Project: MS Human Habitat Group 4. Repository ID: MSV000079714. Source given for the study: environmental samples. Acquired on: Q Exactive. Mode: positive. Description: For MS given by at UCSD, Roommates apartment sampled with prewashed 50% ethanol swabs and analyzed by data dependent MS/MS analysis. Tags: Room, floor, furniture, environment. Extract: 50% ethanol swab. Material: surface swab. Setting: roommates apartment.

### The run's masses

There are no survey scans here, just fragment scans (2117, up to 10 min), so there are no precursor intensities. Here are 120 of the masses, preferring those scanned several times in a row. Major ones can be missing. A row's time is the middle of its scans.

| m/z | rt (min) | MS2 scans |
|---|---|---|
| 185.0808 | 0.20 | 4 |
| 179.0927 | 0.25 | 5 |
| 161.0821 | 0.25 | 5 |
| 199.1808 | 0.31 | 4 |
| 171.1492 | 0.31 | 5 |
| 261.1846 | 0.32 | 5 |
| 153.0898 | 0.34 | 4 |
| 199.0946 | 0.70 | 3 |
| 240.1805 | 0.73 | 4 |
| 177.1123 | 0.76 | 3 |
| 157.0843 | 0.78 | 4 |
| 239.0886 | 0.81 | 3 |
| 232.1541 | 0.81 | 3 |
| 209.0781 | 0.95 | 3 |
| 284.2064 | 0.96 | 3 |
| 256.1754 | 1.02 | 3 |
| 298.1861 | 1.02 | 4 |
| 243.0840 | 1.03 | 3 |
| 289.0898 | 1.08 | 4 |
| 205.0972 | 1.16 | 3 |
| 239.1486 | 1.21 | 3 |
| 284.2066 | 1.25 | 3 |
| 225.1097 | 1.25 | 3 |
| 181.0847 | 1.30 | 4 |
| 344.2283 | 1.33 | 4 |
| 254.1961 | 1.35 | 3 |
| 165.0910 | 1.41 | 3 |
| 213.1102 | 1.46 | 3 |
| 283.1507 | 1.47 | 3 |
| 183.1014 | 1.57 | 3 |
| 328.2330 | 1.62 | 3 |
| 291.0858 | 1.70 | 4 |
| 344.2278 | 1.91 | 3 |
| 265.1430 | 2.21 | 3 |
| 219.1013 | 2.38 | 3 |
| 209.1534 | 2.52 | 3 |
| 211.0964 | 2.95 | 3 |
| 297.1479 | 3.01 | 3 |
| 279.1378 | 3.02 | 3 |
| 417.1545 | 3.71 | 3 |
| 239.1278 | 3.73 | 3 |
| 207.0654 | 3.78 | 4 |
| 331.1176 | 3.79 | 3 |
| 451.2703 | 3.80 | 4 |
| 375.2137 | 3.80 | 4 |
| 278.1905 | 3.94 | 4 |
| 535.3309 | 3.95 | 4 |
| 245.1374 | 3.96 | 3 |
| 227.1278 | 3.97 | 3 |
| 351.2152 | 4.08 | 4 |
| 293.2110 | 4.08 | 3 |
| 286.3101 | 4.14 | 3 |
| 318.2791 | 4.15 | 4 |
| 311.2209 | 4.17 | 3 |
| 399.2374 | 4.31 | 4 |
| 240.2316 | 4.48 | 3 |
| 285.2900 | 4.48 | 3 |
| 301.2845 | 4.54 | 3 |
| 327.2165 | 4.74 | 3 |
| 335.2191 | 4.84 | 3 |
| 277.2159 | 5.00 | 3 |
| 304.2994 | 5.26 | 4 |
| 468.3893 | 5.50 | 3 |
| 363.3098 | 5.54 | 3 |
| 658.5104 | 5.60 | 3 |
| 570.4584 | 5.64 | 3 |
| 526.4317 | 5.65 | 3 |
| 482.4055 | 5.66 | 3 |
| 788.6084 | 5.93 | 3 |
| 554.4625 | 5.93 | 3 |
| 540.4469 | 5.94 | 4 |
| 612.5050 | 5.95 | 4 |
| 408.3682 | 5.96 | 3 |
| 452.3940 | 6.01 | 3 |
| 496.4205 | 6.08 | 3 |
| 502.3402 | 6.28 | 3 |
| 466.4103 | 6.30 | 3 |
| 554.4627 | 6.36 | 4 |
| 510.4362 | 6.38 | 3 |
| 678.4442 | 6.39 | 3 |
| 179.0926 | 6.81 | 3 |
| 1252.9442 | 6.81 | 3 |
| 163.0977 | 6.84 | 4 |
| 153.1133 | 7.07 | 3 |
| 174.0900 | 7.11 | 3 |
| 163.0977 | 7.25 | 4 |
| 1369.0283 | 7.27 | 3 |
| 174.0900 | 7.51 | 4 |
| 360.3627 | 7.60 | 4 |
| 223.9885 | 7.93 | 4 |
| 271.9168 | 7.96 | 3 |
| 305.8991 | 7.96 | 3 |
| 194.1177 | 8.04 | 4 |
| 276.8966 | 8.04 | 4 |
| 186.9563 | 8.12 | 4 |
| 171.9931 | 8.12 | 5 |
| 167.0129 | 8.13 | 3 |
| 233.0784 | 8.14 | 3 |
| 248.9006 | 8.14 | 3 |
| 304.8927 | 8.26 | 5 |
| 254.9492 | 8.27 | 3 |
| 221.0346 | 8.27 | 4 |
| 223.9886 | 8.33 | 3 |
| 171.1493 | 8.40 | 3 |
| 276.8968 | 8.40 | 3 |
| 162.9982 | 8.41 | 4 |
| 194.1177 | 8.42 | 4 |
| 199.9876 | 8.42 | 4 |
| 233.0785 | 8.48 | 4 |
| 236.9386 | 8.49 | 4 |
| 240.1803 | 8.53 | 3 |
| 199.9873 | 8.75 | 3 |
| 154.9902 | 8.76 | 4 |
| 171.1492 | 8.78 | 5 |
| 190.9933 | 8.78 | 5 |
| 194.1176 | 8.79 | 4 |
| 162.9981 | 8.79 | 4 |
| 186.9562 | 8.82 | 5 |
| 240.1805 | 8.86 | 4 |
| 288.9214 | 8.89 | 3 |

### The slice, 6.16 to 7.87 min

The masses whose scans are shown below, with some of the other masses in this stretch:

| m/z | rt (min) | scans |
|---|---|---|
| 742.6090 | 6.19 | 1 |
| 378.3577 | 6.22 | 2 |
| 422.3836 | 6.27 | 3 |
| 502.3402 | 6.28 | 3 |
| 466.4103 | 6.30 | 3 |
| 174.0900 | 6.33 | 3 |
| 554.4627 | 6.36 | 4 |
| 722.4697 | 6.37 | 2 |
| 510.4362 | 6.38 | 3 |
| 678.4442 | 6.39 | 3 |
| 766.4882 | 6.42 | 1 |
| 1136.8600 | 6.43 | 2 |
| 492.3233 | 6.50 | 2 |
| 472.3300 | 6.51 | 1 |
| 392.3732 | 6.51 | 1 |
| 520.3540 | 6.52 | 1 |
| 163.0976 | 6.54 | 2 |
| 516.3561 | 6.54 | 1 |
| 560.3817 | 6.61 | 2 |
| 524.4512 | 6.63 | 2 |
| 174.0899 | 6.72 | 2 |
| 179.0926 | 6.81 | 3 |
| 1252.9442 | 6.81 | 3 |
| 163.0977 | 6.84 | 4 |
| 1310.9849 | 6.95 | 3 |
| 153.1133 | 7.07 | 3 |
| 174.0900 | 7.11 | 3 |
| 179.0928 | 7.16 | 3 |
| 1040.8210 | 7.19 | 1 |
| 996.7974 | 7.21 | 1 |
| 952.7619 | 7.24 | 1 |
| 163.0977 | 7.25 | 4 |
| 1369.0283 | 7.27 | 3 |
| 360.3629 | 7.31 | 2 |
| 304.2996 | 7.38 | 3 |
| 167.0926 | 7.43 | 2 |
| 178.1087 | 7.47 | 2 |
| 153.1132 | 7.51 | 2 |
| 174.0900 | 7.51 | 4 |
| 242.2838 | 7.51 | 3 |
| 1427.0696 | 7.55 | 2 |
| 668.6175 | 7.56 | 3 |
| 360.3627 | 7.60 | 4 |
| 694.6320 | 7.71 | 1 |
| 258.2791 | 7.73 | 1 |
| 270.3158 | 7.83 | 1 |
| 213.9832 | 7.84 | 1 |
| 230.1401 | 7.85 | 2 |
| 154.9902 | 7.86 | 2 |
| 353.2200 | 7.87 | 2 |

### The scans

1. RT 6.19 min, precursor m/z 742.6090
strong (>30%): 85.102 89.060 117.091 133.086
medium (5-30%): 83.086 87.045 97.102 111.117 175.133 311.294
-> Small ions: 117.091 C6H13O2+, 111.117 C8H15+, 97.102 C7H13+, 89.060 C4H9O2+, 87.045 C4H7O2+, 85.102 C6H13+, 83.086 C6H11+. Possible markers: 89.060 (polyethylene glycol unit).

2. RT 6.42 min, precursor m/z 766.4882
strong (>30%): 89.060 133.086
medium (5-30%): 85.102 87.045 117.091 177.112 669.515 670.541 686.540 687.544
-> Small ions: 117.091 C6H13O2+, 89.060 C4H9O2+, 87.045 C4H7O2+, 85.102 C6H13+. Possible markers: 89.060 (polyethylene glycol unit).

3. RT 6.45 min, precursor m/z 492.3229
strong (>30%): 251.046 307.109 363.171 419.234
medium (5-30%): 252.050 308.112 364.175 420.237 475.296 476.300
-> [M+NH4]+ of C28H43O4P; best candidate, uncertain: bis(2,4-ditert-butylphenyl) hydrogen phosphate, CC(C)(C)c1ccc(OP(=O)(O)Oc2ccc(C(C)(C)C)cc2C(C)(C)C)c(C(C)(C)C)c1. (p = 0.64). Likely class: Organic phosphoric acids and derivatives.
Chance of each structure for C28H43O4P [M+NH4]+:
- bis(2,4-ditert-butylphenyl) hydrogen phosphate, CC(C)(C)c1ccc(OP(=O)(O)Oc2ccc(C(C)(C)C)cc2C(C)(C)C)c(C(C)(C)C)c1, p=0.64
- bis(2,6-ditert-butylphenyl) hydrogen phosphate, CC(C)(C)c1cccc(C(C)(C)C)c1OP(=O)(O)Oc1c(C(C)(C)C)cccc1C(C)(C)C, p=0.04
- bis(3,5-ditert-butylphenyl) hydrogen phosphate, CC(C)(C)c1cc(OP(=O)(O)Oc2cc(C(C)(C)C)cc(C(C)(C)C)c2)cc(C(C)(C)C)c1, p=0.03
- none of these, p=0.29
Assigned peaks:
- 251.046 C12H12O4P+
- 307.109 C16H20O4P+ loss of C12H27N
- 363.171 C20H28O4P+ loss of C8H19N
- 419.234 C24H36O4P+ loss of C4H11N
- 475.296 C28H44O4P+ loss of NH3

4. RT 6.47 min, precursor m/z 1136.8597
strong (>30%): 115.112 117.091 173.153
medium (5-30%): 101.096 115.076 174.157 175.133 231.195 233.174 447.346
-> Small ions: 117.091 C6H13O2+, 115.112 C7H15O+, 115.076 C6H11O2+, 101.096 C6H13O+.

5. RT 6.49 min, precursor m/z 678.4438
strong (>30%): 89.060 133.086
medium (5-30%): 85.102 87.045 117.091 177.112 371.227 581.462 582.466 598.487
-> Ion C31H68NO12S+, likely [M+NH4]+ of C31H64O12S; structure open. (p = 0.77).
Chance of each structure for C31H64O12S [M+NH4]+:
- CCCCCCCCCCCCCCCOCCOCCOCCOCCOCCOCCOCCOCCOS(=O)(=O)O (in silico), p=0.17
- none of these, p=0.83
Assigned peaks:
- 85.102 C6H13+
- 87.045 C4H7O2+
- 89.060 C4H9O2+
- 117.091 C6H13O2+
- 177.112 C8H17O4+
- 371.227 C16H35O9+
- 581.462 C31H65O9+ loss of H3NO3S

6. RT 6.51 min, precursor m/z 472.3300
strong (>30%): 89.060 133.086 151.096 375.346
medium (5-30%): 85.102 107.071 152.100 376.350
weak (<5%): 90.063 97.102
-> Tentatively 2-[2-(2-hexadecoxyethoxy)ethoxy]ethyl hydrogen sulfate, CCCCCCCCCCCCCCCCOCCOCCOCCOS(=O)(=O)O or a related isomer (C22H46O7S, [M+NH4]+). (p = 0.65). Likely class: Organic sulfuric acids and derivatives.
Assigned peaks:
- 85.102 C6H13+
- 89.060 C4H9O2+
- 107.071 C4H11O3+
- 151.096 C6H15O4+
- 375.346 C22H47O4+ loss of H3NO3S

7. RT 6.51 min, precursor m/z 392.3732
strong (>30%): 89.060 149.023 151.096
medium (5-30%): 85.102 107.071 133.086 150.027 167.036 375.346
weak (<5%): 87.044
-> Tentative composition C22H50NO4+. (p = 0.70).
Chance of each structure for C22H46O4 [M+NH4]+:
- 2-[2-(2-hexadecoxyethoxy)ethoxy]ethanol, CCCCCCCCCCCCCCCCOCCOCCOCCO, p=0.25
- none of these, p=0.75
Assigned peaks:
- 85.102 C6H13+
- 87.044 C4H7O2+
- 107.071 C4H11O3+
- 151.096 C6H15O4+
- 375.346 C22H47O4+ loss of NH3

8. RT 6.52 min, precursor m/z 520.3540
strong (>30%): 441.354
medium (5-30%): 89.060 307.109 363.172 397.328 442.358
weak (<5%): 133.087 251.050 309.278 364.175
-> Tentative composition C30H51NO4P+.

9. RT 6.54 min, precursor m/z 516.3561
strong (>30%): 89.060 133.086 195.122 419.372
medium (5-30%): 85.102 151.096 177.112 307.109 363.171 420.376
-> Tentatively CCCCCCCCCCCCCCCCOCCOCCOCCOCCOS(=O)(=O)O or a related isomer (C24H50O8S, [M+NH4]+). (p = 0.61). Likely class: Organic sulfuric acids and derivatives.
Assigned peaks:
- 85.102 C6H13+
- 89.060 C4H9O2+
- 151.096 C6H15O4+
- 177.112 C8H17O4+
- 195.122 C8H19O5+
- 419.372 C24H51O5+ loss of H3NO3S

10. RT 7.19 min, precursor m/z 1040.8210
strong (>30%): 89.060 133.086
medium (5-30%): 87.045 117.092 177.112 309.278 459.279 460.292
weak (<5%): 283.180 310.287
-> Small ions: 89.060 C4H9O2+. Possible markers: 89.060 (polyethylene glycol unit).

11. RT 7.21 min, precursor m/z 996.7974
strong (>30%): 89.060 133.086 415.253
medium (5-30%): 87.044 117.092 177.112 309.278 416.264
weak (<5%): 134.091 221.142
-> Small ions: 89.060 C4H9O2+, 87.044 C4H7O2+. Possible markers: 89.060 (polyethylene glycol unit).

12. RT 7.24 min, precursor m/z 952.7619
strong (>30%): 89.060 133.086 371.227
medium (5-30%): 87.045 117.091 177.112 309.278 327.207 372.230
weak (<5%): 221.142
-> Small ions: 117.091 C6H13O2+, 89.060 C4H9O2+. Possible markers: 89.060 (polyethylene glycol unit).

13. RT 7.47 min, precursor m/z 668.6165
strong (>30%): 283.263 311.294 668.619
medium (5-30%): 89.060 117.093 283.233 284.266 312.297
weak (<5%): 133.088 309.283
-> Formula candidates: C41H82NO5+, score 0.58. If C41H82NO5+: assigned product ions: 311.294 C20H39O2+, 283.263 C18H35O2+.

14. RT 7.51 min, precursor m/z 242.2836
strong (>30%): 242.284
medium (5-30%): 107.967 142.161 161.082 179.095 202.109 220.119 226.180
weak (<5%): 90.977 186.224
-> Tentative composition C16H36N+.

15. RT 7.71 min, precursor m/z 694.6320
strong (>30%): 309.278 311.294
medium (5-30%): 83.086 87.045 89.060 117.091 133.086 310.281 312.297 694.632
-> Tentative composition C43H84NO5+. (p = 0.59).
Chance of each structure for C43H84NO5 [M]+:
- CCCCCCCCC=CCCCCCCCC(=O)OCC[N+](C)(CCO)CCOC(=O)CCCCCCCCCCCCCCCCC, p=0.48
- none of these, p=0.52
Assigned peaks:
- 83.086 C6H11+
- 87.045 C4H7O2+
- 117.091 C6H13O2+
- 309.278 C20H37O2+
- 311.294 C20H39O2+
- 694.632 precursor

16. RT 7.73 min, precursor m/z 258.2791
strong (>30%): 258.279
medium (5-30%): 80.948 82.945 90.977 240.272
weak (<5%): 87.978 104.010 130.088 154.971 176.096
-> Reads as inorganic or metal-containing ion. This scan alone may not settle the call. (p = 0.78)

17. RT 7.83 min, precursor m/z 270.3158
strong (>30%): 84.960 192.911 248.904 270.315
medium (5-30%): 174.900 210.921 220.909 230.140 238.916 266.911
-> No confident match or formula.

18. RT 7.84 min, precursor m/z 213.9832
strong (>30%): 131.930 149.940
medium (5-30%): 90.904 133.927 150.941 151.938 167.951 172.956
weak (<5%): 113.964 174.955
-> Reads as inorganic or metal-containing ion. (p = 0.80)

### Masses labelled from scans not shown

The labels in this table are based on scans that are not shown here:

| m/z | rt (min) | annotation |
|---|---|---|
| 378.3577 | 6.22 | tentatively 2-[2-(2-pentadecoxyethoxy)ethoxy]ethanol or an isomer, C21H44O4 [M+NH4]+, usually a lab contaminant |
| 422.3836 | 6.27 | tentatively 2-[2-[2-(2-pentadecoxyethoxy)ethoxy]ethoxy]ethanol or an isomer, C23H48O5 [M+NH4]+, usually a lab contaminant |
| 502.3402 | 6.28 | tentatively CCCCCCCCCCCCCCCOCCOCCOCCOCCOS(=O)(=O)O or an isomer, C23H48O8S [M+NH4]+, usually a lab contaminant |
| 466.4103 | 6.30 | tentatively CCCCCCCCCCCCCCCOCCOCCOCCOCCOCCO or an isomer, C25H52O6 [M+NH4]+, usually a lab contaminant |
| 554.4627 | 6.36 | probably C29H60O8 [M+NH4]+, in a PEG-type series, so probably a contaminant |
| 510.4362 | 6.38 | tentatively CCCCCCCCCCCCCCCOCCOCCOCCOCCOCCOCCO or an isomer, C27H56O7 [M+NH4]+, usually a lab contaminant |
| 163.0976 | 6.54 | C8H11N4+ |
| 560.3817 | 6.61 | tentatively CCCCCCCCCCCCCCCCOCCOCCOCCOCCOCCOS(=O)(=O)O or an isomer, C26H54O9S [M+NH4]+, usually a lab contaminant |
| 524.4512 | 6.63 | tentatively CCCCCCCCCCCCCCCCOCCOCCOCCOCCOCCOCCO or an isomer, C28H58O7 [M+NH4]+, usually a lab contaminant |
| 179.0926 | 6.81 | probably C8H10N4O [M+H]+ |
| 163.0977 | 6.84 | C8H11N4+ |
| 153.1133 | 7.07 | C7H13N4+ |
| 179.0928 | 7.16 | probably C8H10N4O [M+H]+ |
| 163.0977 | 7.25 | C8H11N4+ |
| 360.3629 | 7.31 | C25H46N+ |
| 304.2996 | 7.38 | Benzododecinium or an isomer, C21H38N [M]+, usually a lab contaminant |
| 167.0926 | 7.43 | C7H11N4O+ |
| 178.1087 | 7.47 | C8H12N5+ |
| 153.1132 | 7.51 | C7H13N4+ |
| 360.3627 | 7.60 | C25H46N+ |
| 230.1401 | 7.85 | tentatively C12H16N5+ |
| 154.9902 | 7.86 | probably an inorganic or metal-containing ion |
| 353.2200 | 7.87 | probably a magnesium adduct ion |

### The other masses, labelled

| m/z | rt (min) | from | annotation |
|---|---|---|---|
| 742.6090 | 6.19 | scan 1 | unlabelled |
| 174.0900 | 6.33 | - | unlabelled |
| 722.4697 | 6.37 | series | likely an ethoxylated polymer, one of a series with steps of C2H4O |
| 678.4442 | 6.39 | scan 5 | probably C31H64O12S [M+NH4]+, in a PEG-type series, so probably a contaminant |
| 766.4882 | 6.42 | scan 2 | unlabelled |
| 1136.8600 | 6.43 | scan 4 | unlabelled |
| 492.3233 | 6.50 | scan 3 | tentatively bis(2,4-ditert-butylphenyl) hydrogen phosphate, C28H43O4P [M+NH4]+, usually a lab contaminant |
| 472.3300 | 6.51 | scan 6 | tentatively 2-[2-(2-hexadecoxyethoxy)ethoxy]ethyl hydrogen sulfate or an isomer, C22H46O7S [M+NH4]+, usually a lab contaminant |
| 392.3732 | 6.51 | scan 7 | tentatively C22H50NO4+ |
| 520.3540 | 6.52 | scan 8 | tentatively C30H51NO4P+ |
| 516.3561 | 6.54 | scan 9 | tentatively CCCCCCCCCCCCCCCCOCCOCCOCCOCCOS(=O)(=O)O or an isomer, C24H50O8S [M+NH4]+, usually a lab contaminant |
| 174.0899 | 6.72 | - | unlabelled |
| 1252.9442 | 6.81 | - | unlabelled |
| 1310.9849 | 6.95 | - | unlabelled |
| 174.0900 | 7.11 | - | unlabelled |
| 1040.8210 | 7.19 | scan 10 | unlabelled |
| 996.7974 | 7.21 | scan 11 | unlabelled |
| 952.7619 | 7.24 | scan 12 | unlabelled |
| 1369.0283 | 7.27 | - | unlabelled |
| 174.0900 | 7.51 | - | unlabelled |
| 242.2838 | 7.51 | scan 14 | tentatively C16H36N+ |
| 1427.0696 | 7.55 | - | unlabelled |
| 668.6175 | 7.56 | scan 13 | unlabelled |
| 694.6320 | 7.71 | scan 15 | tentatively C43H84NO5+ |
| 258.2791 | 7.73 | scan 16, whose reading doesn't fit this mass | unlabelled |
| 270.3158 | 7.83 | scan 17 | unlabelled |
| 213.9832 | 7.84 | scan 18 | probably an inorganic or metal-containing ion |